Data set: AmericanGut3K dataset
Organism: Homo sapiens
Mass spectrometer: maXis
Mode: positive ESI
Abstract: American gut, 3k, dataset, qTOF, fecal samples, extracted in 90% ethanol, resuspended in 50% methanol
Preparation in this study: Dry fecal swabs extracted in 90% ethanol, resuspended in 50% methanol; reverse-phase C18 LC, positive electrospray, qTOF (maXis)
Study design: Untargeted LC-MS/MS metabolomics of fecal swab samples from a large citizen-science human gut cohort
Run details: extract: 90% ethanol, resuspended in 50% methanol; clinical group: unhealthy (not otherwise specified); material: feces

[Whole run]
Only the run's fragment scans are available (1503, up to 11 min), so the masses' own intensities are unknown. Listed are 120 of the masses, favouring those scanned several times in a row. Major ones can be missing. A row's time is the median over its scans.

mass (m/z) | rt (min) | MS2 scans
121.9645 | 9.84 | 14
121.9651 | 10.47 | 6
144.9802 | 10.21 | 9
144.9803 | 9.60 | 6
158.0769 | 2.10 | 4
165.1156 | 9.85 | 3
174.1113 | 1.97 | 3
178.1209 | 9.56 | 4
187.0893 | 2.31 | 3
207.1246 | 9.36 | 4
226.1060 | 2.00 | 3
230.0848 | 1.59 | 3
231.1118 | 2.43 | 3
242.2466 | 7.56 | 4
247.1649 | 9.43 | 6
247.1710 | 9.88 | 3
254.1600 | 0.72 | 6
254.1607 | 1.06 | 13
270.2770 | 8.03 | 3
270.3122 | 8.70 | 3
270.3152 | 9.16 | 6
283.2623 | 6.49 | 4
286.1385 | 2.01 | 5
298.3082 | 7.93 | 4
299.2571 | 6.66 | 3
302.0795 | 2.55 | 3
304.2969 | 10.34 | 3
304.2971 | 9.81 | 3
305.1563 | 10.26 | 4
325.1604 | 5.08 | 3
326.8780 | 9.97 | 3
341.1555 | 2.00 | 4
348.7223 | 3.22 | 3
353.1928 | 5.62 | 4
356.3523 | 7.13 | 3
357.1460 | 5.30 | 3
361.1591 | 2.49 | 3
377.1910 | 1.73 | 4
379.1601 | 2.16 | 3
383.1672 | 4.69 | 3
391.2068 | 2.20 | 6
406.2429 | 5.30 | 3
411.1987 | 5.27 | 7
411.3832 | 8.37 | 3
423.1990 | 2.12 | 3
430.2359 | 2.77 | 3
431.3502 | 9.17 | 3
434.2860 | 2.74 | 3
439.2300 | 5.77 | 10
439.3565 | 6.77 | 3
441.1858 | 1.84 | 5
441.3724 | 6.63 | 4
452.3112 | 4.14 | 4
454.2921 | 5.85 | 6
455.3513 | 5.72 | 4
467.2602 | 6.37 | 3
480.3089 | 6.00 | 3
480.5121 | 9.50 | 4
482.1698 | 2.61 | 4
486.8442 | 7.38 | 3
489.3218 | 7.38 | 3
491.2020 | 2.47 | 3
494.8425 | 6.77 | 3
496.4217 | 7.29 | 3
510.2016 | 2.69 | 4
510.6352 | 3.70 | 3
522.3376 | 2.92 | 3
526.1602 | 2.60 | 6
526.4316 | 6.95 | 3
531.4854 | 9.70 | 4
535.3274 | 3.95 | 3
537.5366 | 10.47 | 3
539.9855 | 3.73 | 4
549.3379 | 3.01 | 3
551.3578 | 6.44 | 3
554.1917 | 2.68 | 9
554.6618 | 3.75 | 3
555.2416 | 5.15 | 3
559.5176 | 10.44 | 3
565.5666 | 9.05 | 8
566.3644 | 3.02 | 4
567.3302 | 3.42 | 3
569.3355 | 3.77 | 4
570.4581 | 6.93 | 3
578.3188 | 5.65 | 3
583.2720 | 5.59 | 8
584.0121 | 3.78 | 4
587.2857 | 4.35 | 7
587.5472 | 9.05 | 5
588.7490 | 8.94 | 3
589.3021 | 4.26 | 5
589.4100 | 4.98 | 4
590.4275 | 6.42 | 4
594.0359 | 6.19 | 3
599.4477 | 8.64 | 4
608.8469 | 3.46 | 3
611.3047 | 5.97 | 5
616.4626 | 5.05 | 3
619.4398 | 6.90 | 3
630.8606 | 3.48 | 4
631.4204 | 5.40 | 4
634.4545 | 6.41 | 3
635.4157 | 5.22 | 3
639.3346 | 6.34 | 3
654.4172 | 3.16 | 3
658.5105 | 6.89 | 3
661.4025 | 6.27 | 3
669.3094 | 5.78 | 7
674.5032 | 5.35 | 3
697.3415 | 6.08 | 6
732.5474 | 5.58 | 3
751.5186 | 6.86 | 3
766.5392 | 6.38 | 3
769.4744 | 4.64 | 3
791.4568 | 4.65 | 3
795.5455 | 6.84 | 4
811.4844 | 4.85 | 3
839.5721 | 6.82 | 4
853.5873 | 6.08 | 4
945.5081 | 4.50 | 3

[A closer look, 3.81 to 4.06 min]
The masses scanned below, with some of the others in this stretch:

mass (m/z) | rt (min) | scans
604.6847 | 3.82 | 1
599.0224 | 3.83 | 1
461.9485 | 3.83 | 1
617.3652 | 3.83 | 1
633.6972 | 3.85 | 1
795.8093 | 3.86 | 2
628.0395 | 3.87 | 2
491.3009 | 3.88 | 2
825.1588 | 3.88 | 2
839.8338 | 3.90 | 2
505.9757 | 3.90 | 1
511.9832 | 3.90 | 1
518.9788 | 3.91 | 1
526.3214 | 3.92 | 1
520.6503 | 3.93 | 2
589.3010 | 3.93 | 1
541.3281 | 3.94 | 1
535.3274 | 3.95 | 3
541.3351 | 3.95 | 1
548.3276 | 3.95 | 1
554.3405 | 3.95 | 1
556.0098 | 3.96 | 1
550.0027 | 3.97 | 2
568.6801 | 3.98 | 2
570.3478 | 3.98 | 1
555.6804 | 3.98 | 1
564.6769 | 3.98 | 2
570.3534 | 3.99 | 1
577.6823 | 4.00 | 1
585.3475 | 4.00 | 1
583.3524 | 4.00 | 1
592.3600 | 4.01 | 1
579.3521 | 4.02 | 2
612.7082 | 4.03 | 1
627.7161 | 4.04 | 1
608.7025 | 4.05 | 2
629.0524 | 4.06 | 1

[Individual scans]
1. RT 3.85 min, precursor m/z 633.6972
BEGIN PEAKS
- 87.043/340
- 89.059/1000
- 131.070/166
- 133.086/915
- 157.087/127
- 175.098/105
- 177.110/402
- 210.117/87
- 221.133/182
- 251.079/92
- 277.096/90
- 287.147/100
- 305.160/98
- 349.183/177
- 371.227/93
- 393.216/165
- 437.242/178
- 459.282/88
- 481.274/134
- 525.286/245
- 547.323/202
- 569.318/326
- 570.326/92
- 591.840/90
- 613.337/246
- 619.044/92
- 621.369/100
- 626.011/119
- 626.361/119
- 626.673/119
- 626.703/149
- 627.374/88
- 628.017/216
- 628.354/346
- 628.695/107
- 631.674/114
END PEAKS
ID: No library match. No formula scored well. Fragments with one fitting formula: 89.059 C4H9O2+, 87.043 C4H7O2+. Commonly read as 89.059 (polyethylene glycol unit), though other structures fit.

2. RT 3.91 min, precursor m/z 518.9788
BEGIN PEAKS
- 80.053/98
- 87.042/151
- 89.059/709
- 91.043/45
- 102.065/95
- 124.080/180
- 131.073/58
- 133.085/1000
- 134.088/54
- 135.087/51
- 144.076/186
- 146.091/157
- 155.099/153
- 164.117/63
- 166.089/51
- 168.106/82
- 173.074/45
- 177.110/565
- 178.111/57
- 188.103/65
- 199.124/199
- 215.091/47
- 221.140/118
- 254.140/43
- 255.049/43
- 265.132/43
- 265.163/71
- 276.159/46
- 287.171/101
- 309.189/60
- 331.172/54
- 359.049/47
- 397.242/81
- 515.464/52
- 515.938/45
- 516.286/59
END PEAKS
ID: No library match. No formula scored well. Fragments with one fitting formula: 164.117 C9H14N3+, 146.091 C5H12N3O2+, 144.076 C5H10N3O2+, 102.065 C3H8N3O+, 89.059 C4H9O2+. Commonly read as 89.059 (polyethylene glycol unit), though other structures fit.

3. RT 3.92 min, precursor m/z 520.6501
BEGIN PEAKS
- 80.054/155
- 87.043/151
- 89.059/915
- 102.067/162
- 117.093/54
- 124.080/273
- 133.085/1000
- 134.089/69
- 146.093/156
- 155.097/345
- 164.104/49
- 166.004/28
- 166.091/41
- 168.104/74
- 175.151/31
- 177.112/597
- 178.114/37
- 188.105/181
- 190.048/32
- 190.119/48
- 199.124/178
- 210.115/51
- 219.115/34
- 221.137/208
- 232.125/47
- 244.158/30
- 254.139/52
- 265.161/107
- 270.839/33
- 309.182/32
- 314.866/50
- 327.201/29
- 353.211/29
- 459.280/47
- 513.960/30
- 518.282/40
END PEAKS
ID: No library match. No formula scored well. Fragments with one fitting formula: 89.059 C4H9O2+, 87.043 C4H7O2+. Commonly read as 89.059 (polyethylene glycol unit), though other structures fit.

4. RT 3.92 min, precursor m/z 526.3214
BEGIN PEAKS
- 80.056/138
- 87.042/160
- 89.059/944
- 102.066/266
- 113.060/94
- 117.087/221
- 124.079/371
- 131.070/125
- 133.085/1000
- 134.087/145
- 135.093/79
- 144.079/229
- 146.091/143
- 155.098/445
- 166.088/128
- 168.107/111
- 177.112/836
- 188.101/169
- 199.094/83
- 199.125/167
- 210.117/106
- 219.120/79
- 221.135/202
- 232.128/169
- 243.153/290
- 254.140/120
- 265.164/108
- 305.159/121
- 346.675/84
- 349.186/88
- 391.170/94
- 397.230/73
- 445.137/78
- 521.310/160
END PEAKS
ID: Ion formula probably C24H48NO11+. This scan alone may not settle the call.

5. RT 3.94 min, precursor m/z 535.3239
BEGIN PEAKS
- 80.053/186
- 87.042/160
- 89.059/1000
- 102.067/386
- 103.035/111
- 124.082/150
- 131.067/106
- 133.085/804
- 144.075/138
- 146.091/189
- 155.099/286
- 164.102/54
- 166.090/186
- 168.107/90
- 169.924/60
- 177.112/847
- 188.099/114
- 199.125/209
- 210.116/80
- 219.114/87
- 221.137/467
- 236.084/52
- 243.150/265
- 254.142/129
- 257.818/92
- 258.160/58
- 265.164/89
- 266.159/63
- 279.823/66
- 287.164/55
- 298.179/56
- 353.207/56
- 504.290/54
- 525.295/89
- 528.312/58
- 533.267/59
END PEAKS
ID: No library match. No formula scored well. Fragments with one fitting formula: 146.091 C5H12N3O2+, 89.059 C4H9O2+. Commonly read as 89.059 (polyethylene glycol unit), though other structures fit.

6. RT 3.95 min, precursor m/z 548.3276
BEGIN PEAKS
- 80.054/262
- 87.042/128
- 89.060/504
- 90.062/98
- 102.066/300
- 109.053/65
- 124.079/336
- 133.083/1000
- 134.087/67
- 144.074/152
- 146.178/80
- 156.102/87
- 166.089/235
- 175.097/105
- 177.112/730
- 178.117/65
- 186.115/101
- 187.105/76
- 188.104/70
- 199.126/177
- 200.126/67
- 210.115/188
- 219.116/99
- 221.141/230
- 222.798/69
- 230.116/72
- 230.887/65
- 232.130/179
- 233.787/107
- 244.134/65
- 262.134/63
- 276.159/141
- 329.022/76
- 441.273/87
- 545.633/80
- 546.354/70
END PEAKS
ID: Ion formula probably C23H50NO13+. This scan alone may not settle the call. Some main peaks are unassigned, so the spectrum may be mixed.

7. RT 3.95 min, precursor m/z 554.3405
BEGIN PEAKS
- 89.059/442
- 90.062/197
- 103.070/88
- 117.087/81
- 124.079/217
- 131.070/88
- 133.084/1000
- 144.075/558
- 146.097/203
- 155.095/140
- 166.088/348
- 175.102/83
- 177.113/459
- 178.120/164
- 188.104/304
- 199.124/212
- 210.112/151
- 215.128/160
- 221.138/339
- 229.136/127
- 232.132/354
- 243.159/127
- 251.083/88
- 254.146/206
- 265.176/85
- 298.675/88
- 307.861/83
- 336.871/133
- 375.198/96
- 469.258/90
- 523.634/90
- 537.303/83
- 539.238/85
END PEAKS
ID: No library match. No formula scored well. Fragments with one fitting formula: 146.097 C10H12N+, 131.070 C6H11O3+, 89.059 C4H9O2+. Commonly read as 89.059 (polyethylene glycol unit), though other structures fit.

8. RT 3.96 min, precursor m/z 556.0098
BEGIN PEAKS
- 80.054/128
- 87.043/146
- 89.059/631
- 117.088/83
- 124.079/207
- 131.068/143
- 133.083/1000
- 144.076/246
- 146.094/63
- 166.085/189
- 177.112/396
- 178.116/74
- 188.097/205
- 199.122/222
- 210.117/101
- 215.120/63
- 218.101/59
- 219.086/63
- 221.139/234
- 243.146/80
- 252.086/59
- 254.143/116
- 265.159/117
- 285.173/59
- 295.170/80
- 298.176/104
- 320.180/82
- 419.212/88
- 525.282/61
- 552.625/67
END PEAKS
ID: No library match. No formula scored well. Fragments with one fitting formula: 144.076 C5H10N3O2+, 89.059 C4H9O2+, 87.043 C4H7O2+. Commonly read as 89.059 (polyethylene glycol unit), though other structures fit.

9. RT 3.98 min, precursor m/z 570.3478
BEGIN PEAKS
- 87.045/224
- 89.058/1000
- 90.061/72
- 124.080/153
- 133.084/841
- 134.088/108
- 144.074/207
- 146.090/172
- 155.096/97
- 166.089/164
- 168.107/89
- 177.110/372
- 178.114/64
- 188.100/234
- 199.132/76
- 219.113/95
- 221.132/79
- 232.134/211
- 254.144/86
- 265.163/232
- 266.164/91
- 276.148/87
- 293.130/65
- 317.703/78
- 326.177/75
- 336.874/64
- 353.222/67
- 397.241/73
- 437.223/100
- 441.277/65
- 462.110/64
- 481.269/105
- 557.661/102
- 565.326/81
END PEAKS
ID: Ion formula probably C26H52NO12+. This scan alone may not settle the call. Some main peaks are unassigned, so the spectrum may be mixed.

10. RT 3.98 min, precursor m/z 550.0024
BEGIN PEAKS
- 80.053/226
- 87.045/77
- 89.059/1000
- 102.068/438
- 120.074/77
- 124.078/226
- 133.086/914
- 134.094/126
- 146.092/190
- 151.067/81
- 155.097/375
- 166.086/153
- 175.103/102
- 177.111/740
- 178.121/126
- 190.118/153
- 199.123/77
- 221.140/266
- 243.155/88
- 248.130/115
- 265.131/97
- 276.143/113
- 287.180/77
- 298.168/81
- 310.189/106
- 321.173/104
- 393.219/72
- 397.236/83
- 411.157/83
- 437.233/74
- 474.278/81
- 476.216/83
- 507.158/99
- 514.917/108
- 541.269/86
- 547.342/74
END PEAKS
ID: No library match. No formula scored well. Fragments with one fitting formula: 146.092 C5H12N3O2+, 133.086 C6H13O3+, 89.059 C4H9O2+, 87.045 C4H7O2+. Commonly read as 133.086 (polyethylene glycol unit), 89.059 (polyethylene glycol unit), though other structures fit.

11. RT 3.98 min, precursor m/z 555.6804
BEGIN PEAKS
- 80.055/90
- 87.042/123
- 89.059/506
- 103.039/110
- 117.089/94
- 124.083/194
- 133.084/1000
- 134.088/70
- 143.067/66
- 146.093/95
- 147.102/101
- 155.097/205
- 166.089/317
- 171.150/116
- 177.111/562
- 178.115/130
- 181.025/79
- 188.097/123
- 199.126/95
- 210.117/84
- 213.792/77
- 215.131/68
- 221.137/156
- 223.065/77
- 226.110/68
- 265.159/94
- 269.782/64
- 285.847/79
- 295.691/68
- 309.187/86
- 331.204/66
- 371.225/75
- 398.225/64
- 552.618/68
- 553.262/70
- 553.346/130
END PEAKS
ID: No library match. No formula scored well. Fragments with one fitting formula: 103.039 C4H7O3+, 89.059 C4H9O2+. Commonly read as 89.059 (polyethylene glycol unit), though other structures fit.

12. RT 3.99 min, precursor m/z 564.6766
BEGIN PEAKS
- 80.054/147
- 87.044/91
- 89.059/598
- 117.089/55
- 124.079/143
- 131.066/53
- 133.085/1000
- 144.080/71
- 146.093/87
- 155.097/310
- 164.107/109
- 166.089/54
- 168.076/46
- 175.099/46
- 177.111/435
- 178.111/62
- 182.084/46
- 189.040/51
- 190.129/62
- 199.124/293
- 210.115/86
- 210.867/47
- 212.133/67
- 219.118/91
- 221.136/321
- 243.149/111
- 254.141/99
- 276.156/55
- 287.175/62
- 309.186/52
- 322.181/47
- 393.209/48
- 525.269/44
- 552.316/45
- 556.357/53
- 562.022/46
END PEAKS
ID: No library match. No formula scored well. Fragments with one fitting formula: 164.107 C10H14NO+, 144.080 C10H10N+, 89.059 C4H9O2+, 87.044 C4H7O2+. Commonly read as 89.059 (polyethylene glycol unit), though other structures fit.

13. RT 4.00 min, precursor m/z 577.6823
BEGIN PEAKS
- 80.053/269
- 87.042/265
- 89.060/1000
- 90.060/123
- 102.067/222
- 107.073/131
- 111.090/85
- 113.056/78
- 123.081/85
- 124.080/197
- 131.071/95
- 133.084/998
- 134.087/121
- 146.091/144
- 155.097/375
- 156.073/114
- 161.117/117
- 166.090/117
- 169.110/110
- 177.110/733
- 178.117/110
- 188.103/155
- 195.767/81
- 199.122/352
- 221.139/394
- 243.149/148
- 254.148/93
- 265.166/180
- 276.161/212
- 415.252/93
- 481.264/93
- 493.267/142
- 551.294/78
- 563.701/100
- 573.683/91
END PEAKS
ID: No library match. No formula scored well. Fragments with one fitting formula: 123.081 C8H11O+, 89.060 C4H9O2+. Commonly read as 89.060 (polyethylene glycol unit), though other structures fit.

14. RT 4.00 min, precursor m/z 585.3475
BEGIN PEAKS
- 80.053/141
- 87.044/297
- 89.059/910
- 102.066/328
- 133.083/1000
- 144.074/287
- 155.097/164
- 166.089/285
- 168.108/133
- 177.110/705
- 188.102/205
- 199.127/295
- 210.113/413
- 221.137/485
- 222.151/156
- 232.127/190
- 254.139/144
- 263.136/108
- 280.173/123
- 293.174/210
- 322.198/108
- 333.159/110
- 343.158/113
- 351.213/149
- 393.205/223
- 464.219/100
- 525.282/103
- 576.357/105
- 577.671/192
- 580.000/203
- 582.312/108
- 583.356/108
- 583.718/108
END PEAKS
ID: Ion formula probably C27H53O13+. This scan alone may not settle the call. Some main peaks are unassigned, so the spectrum may be mixed.

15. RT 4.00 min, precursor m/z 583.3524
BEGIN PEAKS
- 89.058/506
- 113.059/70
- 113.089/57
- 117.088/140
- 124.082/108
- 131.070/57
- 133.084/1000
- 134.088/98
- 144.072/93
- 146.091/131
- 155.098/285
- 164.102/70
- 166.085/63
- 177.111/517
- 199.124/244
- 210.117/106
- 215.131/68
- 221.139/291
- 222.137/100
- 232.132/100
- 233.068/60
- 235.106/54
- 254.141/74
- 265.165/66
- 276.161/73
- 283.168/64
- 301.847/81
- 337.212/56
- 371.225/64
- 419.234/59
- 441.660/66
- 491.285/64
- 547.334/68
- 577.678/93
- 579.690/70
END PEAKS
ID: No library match. No formula scored well. Fragments with one fitting formula: 146.091 C5H12N3O2+, 131.070 C6H11O3+, 89.058 C4H9O2+. Commonly read as 89.058 (polyethylene glycol unit), though other structures fit.

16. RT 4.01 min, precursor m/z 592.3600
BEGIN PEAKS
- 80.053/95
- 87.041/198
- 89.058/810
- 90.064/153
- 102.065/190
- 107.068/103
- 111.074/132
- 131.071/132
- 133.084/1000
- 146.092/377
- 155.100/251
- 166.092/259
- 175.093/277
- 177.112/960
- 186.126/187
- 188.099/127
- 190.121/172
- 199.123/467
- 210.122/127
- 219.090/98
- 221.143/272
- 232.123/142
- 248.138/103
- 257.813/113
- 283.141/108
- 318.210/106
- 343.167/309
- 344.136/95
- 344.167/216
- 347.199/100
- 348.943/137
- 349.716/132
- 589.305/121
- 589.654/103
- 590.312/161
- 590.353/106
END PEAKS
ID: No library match. No formula scored well. Fragments with one fitting formula: 131.071 C6H11O3+, 102.065 C3H8N3O+.

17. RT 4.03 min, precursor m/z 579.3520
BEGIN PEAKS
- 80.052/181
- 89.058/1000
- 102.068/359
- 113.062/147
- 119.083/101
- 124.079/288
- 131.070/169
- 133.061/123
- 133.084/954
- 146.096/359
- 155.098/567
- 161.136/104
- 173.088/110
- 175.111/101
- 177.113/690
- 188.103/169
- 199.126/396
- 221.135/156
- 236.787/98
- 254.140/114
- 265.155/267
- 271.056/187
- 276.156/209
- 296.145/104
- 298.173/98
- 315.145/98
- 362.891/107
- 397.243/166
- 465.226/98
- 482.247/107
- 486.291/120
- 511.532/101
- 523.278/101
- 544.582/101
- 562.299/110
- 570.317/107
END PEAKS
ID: Ion formula probably C32H51O9+. This scan alone may not settle the call. Some main peaks are unassigned, so the spectrum may be mixed.

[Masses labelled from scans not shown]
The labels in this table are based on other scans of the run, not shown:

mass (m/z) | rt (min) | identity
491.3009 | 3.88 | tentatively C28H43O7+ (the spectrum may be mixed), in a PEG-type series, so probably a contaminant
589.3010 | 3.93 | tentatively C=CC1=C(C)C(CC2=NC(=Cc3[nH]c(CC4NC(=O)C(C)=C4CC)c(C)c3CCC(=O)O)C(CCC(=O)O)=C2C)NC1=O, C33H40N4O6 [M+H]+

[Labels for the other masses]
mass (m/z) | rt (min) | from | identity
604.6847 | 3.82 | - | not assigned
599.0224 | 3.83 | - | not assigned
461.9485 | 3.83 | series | probably a PEG-type polymer or detergent, one of a series with steps of C2H4O
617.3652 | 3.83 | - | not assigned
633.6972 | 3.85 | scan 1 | not assigned
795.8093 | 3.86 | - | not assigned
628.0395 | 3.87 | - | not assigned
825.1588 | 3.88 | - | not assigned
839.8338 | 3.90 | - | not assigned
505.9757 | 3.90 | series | probably a PEG-type polymer or detergent, one of a series with steps of C2H4O
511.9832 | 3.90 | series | probably a PEG-type polymer or detergent, one of a series with steps of C2H4O
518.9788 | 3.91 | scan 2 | not assigned
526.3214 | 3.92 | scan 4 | tentatively C24H48NO11+
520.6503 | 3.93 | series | probably a PEG-type polymer or detergent, one of a series with steps of C2H4O
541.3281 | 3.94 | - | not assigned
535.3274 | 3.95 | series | probably a PEG-type polymer or detergent, one of a series with steps of C2H4O
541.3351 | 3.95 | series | probably a PEG-type polymer or detergent, one of a series with steps of C2H4O
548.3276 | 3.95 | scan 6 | tentatively C23H50NO13+ (the spectrum may be mixed)
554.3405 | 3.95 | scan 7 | not assigned
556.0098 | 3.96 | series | probably a PEG-type polymer or detergent, one of a series with steps of C2H4O
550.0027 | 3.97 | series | probably a PEG-type polymer or detergent, one of a series with steps of C2H4O
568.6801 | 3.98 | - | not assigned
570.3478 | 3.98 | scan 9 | tentatively C26H52NO12+ (the spectrum may be mixed)
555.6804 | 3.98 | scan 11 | not assigned
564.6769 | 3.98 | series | probably a PEG-type polymer or detergent, one of a series with steps of C2H4O
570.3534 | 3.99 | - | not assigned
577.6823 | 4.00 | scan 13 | not assigned
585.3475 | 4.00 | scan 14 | tentatively C27H53O13+ (the spectrum may be mixed)
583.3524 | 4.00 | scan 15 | not assigned
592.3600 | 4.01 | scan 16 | not assigned
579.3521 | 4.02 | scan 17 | tentatively C32H51O9+ (the spectrum may be mixed), in a PEG-type series, so probably a contaminant
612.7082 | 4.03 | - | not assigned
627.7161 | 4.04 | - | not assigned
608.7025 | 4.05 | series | probably a PEG-type polymer or detergent, one of a series with steps of C2H4O
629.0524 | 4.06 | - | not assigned